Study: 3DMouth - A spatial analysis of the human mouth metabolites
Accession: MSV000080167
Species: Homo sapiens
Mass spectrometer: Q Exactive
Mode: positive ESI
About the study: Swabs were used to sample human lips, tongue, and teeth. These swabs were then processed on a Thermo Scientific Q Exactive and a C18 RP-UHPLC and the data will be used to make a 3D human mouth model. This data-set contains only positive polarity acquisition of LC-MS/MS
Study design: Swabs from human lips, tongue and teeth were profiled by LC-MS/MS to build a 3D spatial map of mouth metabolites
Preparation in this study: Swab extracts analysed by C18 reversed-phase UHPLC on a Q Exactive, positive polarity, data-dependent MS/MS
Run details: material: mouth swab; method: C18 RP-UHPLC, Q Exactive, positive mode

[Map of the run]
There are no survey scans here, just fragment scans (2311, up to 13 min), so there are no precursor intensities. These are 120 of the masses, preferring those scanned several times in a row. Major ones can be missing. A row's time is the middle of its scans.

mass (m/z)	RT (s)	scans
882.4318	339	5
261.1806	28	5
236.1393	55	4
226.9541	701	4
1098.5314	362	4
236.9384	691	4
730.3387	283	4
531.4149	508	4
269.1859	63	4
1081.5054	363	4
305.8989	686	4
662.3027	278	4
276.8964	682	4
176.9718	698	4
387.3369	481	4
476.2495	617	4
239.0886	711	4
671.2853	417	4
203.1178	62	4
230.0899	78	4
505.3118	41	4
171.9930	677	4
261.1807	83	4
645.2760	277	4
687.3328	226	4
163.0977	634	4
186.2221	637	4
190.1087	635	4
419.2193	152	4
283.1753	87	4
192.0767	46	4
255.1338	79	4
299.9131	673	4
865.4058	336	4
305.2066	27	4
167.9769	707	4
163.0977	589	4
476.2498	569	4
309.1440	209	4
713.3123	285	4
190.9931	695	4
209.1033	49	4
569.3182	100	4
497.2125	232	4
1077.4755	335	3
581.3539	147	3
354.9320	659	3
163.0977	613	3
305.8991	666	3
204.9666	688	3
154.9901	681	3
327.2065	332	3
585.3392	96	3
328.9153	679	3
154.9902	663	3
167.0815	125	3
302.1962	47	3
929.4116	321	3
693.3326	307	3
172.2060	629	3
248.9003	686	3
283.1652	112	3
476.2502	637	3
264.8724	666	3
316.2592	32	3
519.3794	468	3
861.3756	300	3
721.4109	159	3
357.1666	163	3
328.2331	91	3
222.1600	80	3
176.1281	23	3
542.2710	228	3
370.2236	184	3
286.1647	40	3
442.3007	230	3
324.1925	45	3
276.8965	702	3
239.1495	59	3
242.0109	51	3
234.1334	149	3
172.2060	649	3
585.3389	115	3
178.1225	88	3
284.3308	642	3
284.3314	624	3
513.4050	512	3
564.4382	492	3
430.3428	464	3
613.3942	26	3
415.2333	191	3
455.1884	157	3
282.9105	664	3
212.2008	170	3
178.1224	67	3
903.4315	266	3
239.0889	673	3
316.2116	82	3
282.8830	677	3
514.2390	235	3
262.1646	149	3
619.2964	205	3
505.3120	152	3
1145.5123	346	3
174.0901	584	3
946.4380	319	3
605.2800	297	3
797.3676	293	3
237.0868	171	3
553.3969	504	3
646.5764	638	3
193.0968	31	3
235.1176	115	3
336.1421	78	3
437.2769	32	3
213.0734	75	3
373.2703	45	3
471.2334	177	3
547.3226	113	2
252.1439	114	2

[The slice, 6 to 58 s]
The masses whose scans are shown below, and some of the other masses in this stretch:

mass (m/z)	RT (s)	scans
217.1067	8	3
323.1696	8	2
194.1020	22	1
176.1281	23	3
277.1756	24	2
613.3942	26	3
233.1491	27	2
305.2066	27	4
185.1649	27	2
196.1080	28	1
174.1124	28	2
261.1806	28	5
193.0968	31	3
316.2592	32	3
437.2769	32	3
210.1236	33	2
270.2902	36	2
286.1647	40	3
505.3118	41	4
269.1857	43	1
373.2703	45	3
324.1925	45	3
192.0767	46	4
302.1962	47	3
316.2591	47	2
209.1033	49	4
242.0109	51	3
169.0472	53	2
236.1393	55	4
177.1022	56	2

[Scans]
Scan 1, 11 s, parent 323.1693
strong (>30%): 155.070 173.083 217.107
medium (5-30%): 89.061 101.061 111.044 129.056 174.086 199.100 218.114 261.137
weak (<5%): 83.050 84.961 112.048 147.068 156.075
Composition C14H27O8+; not identified further. Confidence 0.98.
Annotated peaks:
- m/z 89.061 C4H9O2+
- m/z 101.061 C5H9O2+
- m/z 111.044 C6H7O2+
- m/z 129.056 C6H9O3+
- m/z 217.107 C10H17O5+

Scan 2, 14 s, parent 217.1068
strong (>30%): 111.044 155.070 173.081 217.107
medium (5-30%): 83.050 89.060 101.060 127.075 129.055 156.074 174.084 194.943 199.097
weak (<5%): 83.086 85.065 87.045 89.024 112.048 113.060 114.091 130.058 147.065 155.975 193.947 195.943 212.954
Composition C10H17O5+; not identified further. Confidence 0.99.
Annotated peaks:
- m/z 83.050 C5H7O+
- m/z 89.060 C4H9O2+
- m/z 101.060 C5H9O2+
- m/z 111.044 C6H7O2+
- m/z 127.075 C7H11O2+ (loss of C3H6O3)
- m/z 129.055 C6H9O3+ (loss of C4H8O2)
- m/z 199.097 C10H15O4+ (loss of H2O)
- m/z 217.107 precursor

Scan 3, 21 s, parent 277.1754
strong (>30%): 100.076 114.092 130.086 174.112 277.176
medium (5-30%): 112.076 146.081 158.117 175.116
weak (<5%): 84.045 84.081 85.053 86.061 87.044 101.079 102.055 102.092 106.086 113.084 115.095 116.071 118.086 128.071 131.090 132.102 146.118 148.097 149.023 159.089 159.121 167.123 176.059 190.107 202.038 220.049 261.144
Ion C12H25N2O5+, likely [M+H]+ of C12H24N2O5; structure open. Confidence 0.90. Class: Oxazinanes.
Annotated peaks:
- m/z 100.076 C5H10NO+
- m/z 102.092 C5H12NO+
- m/z 112.076 C6H10NO+
- m/z 114.092 C6H12NO+
- m/z 130.086 C6H12NO2+
- m/z 146.081 C6H12NO3+
- m/z 158.117 C8H16NO2+
- m/z 174.112 C8H16NO3+
- m/z 277.176 precursor
Structure candidates for C12H24N2O5 [M+H]+, most likely first:
- 15% [O-][N+]1(CCOCC[N+]2([O-])CCOCC2)CCOCC1 (in silico)
- 4% 4-[2-(2-morpholin-4-yloxyethoxy)ethoxy]morpholine, C(CON1CCOCC1)OCCON1CCOCC1
- 81% something else

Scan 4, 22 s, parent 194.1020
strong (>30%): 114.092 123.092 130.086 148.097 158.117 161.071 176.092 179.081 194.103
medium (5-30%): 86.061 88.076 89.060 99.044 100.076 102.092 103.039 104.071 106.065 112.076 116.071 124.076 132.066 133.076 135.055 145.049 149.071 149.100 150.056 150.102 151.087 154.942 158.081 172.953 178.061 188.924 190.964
Composition C7H16NO5+; not identified further. Confidence 0.96. Class: Carboxylic acids and derivatives.
Annotated peaks:
- m/z 86.061 C4H8NO+
- m/z 88.076 C4H10NO+
- m/z 89.060 C4H9O2+
- m/z 99.044 C5H7O2+
- m/z 100.076 C5H10NO+ (loss of C2H6O4)
- m/z 102.092 C5H12NO+ (loss of C2H4O4)
- m/z 103.039 C4H7O3+ (loss of C3H9NO2)
- m/z 104.071 C4H10NO2+ (loss of C3H6O3)
- m/z 112.076 C6H10NO+
- m/z 114.092 C6H12NO+ (loss of CH4O4)
- m/z 116.071 C5H10NO2+ (loss of C2H6O3)
- m/z 130.086 C6H12NO2+ (loss of CH2O2 + H2O)
- m/z 132.066 C5H10NO3+ (loss of C2H6O2)
- m/z 145.049 C6H9O4+
- m/z 148.097 C6H14NO3+ (loss of CH2O2)
- m/z 158.081 C7H12NO3+ (loss of 2 H2O)
- m/z 176.092 C7H14NO4+ (loss of H2O)
- m/z 194.103 precursor

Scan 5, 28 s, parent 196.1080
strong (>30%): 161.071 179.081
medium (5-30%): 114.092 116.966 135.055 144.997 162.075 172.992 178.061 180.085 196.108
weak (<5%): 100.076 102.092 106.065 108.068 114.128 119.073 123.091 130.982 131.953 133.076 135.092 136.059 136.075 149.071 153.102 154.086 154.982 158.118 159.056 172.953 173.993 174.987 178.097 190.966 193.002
Ion C9H14N3O2+, likely [M+H]+ of C9H13N3O2; structure open. Confidence 0.96.
Annotated peaks:
- m/z 114.092 C6H12NO+ (loss of C3H2N2O)
- m/z 135.055 C7H7N2O+ (loss of C2H7NO)
- m/z 161.071 C9H9N2O+ (loss of H2O + NH3)
- m/z 178.097 C9H12N3O+ (loss of H2O)
- m/z 179.081 C9H11N2O2+ (loss of NH3)
- m/z 196.108 precursor

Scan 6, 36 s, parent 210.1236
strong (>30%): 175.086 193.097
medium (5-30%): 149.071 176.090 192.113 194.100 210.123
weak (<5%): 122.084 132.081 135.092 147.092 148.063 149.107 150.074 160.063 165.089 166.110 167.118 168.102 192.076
Ion C10H16N3O2+, likely [M+H]+ of C10H15N3O2; structure open. Confidence 0.99. Class: Benzene and substituted derivatives.
Annotated peaks:
- m/z 149.071 C8H9N2O+ (loss of C2H7NO)
- m/z 175.086 C10H11N2O+ (loss of H2O + NH3)
- m/z 192.113 C10H14N3O+ (loss of H2O)
- m/z 193.097 C10H13N2O2+ (loss of NH3)
- m/z 210.123 precursor

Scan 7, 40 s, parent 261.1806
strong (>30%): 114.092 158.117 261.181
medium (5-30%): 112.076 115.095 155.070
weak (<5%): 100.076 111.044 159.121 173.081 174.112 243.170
Ion C12H25N2O4+, likely [M+H]+ of C12H24N2O4; structure open. Confidence 0.97.
Annotated peaks:
- m/z 100.076 C5H10NO+
- m/z 112.076 C6H10NO+
- m/z 114.092 C6H12NO+
- m/z 158.117 C8H16NO2+
- m/z 261.181 precursor
Structure candidates for C12H24N2O4 [M+H]+, most likely first:
- 12% [O-][N+]1(CCOCCN2CCOCC2)CCOCC1 (in silico)
- 88% something else

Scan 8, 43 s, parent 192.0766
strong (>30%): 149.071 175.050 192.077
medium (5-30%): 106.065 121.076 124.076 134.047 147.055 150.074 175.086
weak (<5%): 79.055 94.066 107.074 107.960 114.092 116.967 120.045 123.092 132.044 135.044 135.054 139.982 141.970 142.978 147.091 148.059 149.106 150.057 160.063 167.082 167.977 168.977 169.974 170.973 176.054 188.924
Composition C9H10N3O2+; not identified further. Confidence 1.00.
Annotated peaks:
- m/z 106.065 C7H8N+ (loss of C2H2N2O2)
- m/z 121.076 C7H9N2+ (loss of C2HNO2)
- m/z 124.076 C7H10NO+ (loss of C2N2O)
- m/z 147.055 C8H7N2O+ (loss of CH3NO)
- m/z 149.071 C8H9N2O+ (loss of HNCO)
- m/z 175.050 C9H7N2O2+ (loss of NH3)
- m/z 192.077 precursor

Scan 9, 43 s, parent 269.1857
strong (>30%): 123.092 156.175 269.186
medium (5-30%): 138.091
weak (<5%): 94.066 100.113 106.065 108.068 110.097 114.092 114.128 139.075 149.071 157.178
Composition C14H25N2O3+; not identified further. Confidence 0.96.
Annotated peaks:
- m/z 94.066 C6H8N+
- m/z 123.092 C7H11N2+
- m/z 138.091 C8H12NO+
- m/z 139.075 C8H11O2+
- m/z 156.175 C10H22N+
- m/z 269.186 precursor

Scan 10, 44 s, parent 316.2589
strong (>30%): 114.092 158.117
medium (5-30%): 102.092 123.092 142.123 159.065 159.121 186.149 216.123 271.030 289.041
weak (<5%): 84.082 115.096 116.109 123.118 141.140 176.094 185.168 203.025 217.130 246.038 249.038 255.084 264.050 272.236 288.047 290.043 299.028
Tentative formulas, best first: C16H34N3O3+, score 0.13.

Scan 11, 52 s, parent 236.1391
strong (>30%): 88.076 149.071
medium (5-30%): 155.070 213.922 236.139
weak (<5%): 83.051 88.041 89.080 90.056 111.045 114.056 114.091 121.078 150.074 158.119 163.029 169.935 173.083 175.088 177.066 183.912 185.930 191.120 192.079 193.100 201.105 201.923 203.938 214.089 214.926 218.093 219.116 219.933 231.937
Ion C12H18N3O2+, likely [M+H]+ of C12H17N3O2; structure open. Confidence 0.96.
Annotated peaks:
- m/z 88.076 C4H10NO+
- m/z 149.071 C8H9N2O+ (loss of C4H9NO)
- m/z 236.139 precursor
Structure candidates for C12H17N3O2 [M+H]+, most likely first:
- 23% N-(3-amino-4-methylphenyl)morpholine-4-carboxamide, Cc1ccc(NC(=O)N2CCOCC2)cc1N
- 5% N-(5-amino-2-methylphenyl)morpholine-4-carboxamide, Cc1ccc(N)cc1NC(=O)N1CCOCC1
- 72% something else

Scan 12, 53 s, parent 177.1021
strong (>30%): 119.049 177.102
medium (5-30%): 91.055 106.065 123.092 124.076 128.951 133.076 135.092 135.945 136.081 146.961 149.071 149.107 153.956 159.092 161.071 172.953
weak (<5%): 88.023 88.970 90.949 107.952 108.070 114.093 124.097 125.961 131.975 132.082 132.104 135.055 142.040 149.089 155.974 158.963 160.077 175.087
Ion C10H13N2O+, likely [M+H]+ of C10H12N2O; structure open. Confidence 0.90.
Annotated peaks:
- m/z 91.055 C7H7+ (loss of C3H6N2O)
- m/z 106.065 C7H8N+ (loss of C3H5NO)
- m/z 119.049 C8H7O+ (loss of C2H6N2)
- m/z 123.092 C7H11N2+ (loss of C3H2O)
- m/z 124.076 C7H10NO+ (loss of C3H3N)
- m/z 133.076 C8H9N2+ (loss of C2H4O)
- m/z 135.055 C7H7N2O+ (loss of C3H6)
- m/z 135.092 C8H11N2+ (loss of C2H2O)
- m/z 149.071 C8H9N2O+ (loss of C2H4)
- m/z 149.107 C9H13N2+ (loss of CO)
- m/z 159.092 C10H11N2+ (loss of H2O)
- m/z 160.077 C10H10NO+ (loss of NH3)
- m/z 161.071 C9H9N2O+ (loss of CH4)
- m/z 177.102 precursor
Structure candidates for C10H12N2O [M+H]+, most likely first:
- 17% N-(3-amino-4-methylphenyl)prop-2-enamide, C=CC(=O)Nc1ccc(C)c(N)c1
- 83% something else

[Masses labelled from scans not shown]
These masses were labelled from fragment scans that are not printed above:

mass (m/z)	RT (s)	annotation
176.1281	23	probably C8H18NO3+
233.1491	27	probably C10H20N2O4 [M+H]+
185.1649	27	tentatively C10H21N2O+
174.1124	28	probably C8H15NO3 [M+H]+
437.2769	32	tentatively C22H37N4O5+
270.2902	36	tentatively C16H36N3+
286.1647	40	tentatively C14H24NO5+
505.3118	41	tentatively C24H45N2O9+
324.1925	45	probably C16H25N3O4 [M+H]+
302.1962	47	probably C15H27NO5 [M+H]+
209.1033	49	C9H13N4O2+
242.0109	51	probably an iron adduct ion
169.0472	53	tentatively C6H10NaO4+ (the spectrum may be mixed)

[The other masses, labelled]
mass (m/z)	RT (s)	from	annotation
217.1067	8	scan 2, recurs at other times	C10H17O5+ (perhaps background, or a peak's tail)
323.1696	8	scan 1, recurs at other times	C14H27O8+ (perhaps background, or a peak's tail)
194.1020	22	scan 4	C7H16NO5+
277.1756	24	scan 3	probably C12H24N2O5 [M+H]+
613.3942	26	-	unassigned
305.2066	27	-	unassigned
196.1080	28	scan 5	probably C9H13N3O2 [M+H]+
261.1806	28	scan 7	probably C12H24N2O4 [M+H]+
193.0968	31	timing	probably [M+H-NH3]+ of the molecule that gives 210.1236 (C10H15N3O2)
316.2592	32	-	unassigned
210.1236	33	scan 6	probably C10H15N3O2 [M+H]+
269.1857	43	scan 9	C14H25N2O3+
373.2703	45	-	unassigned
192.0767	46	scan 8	C9H10N3O2+
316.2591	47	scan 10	unassigned
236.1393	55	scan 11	probably C12H17N3O2 [M+H]+
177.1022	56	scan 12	probably C10H12N2O [M+H]+

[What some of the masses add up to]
- At 33 s, 2 masses probably come from one molecule, C10H15N3O2: 210.1236 [M+H]+ and 193.0968 [M+H-NH3]+.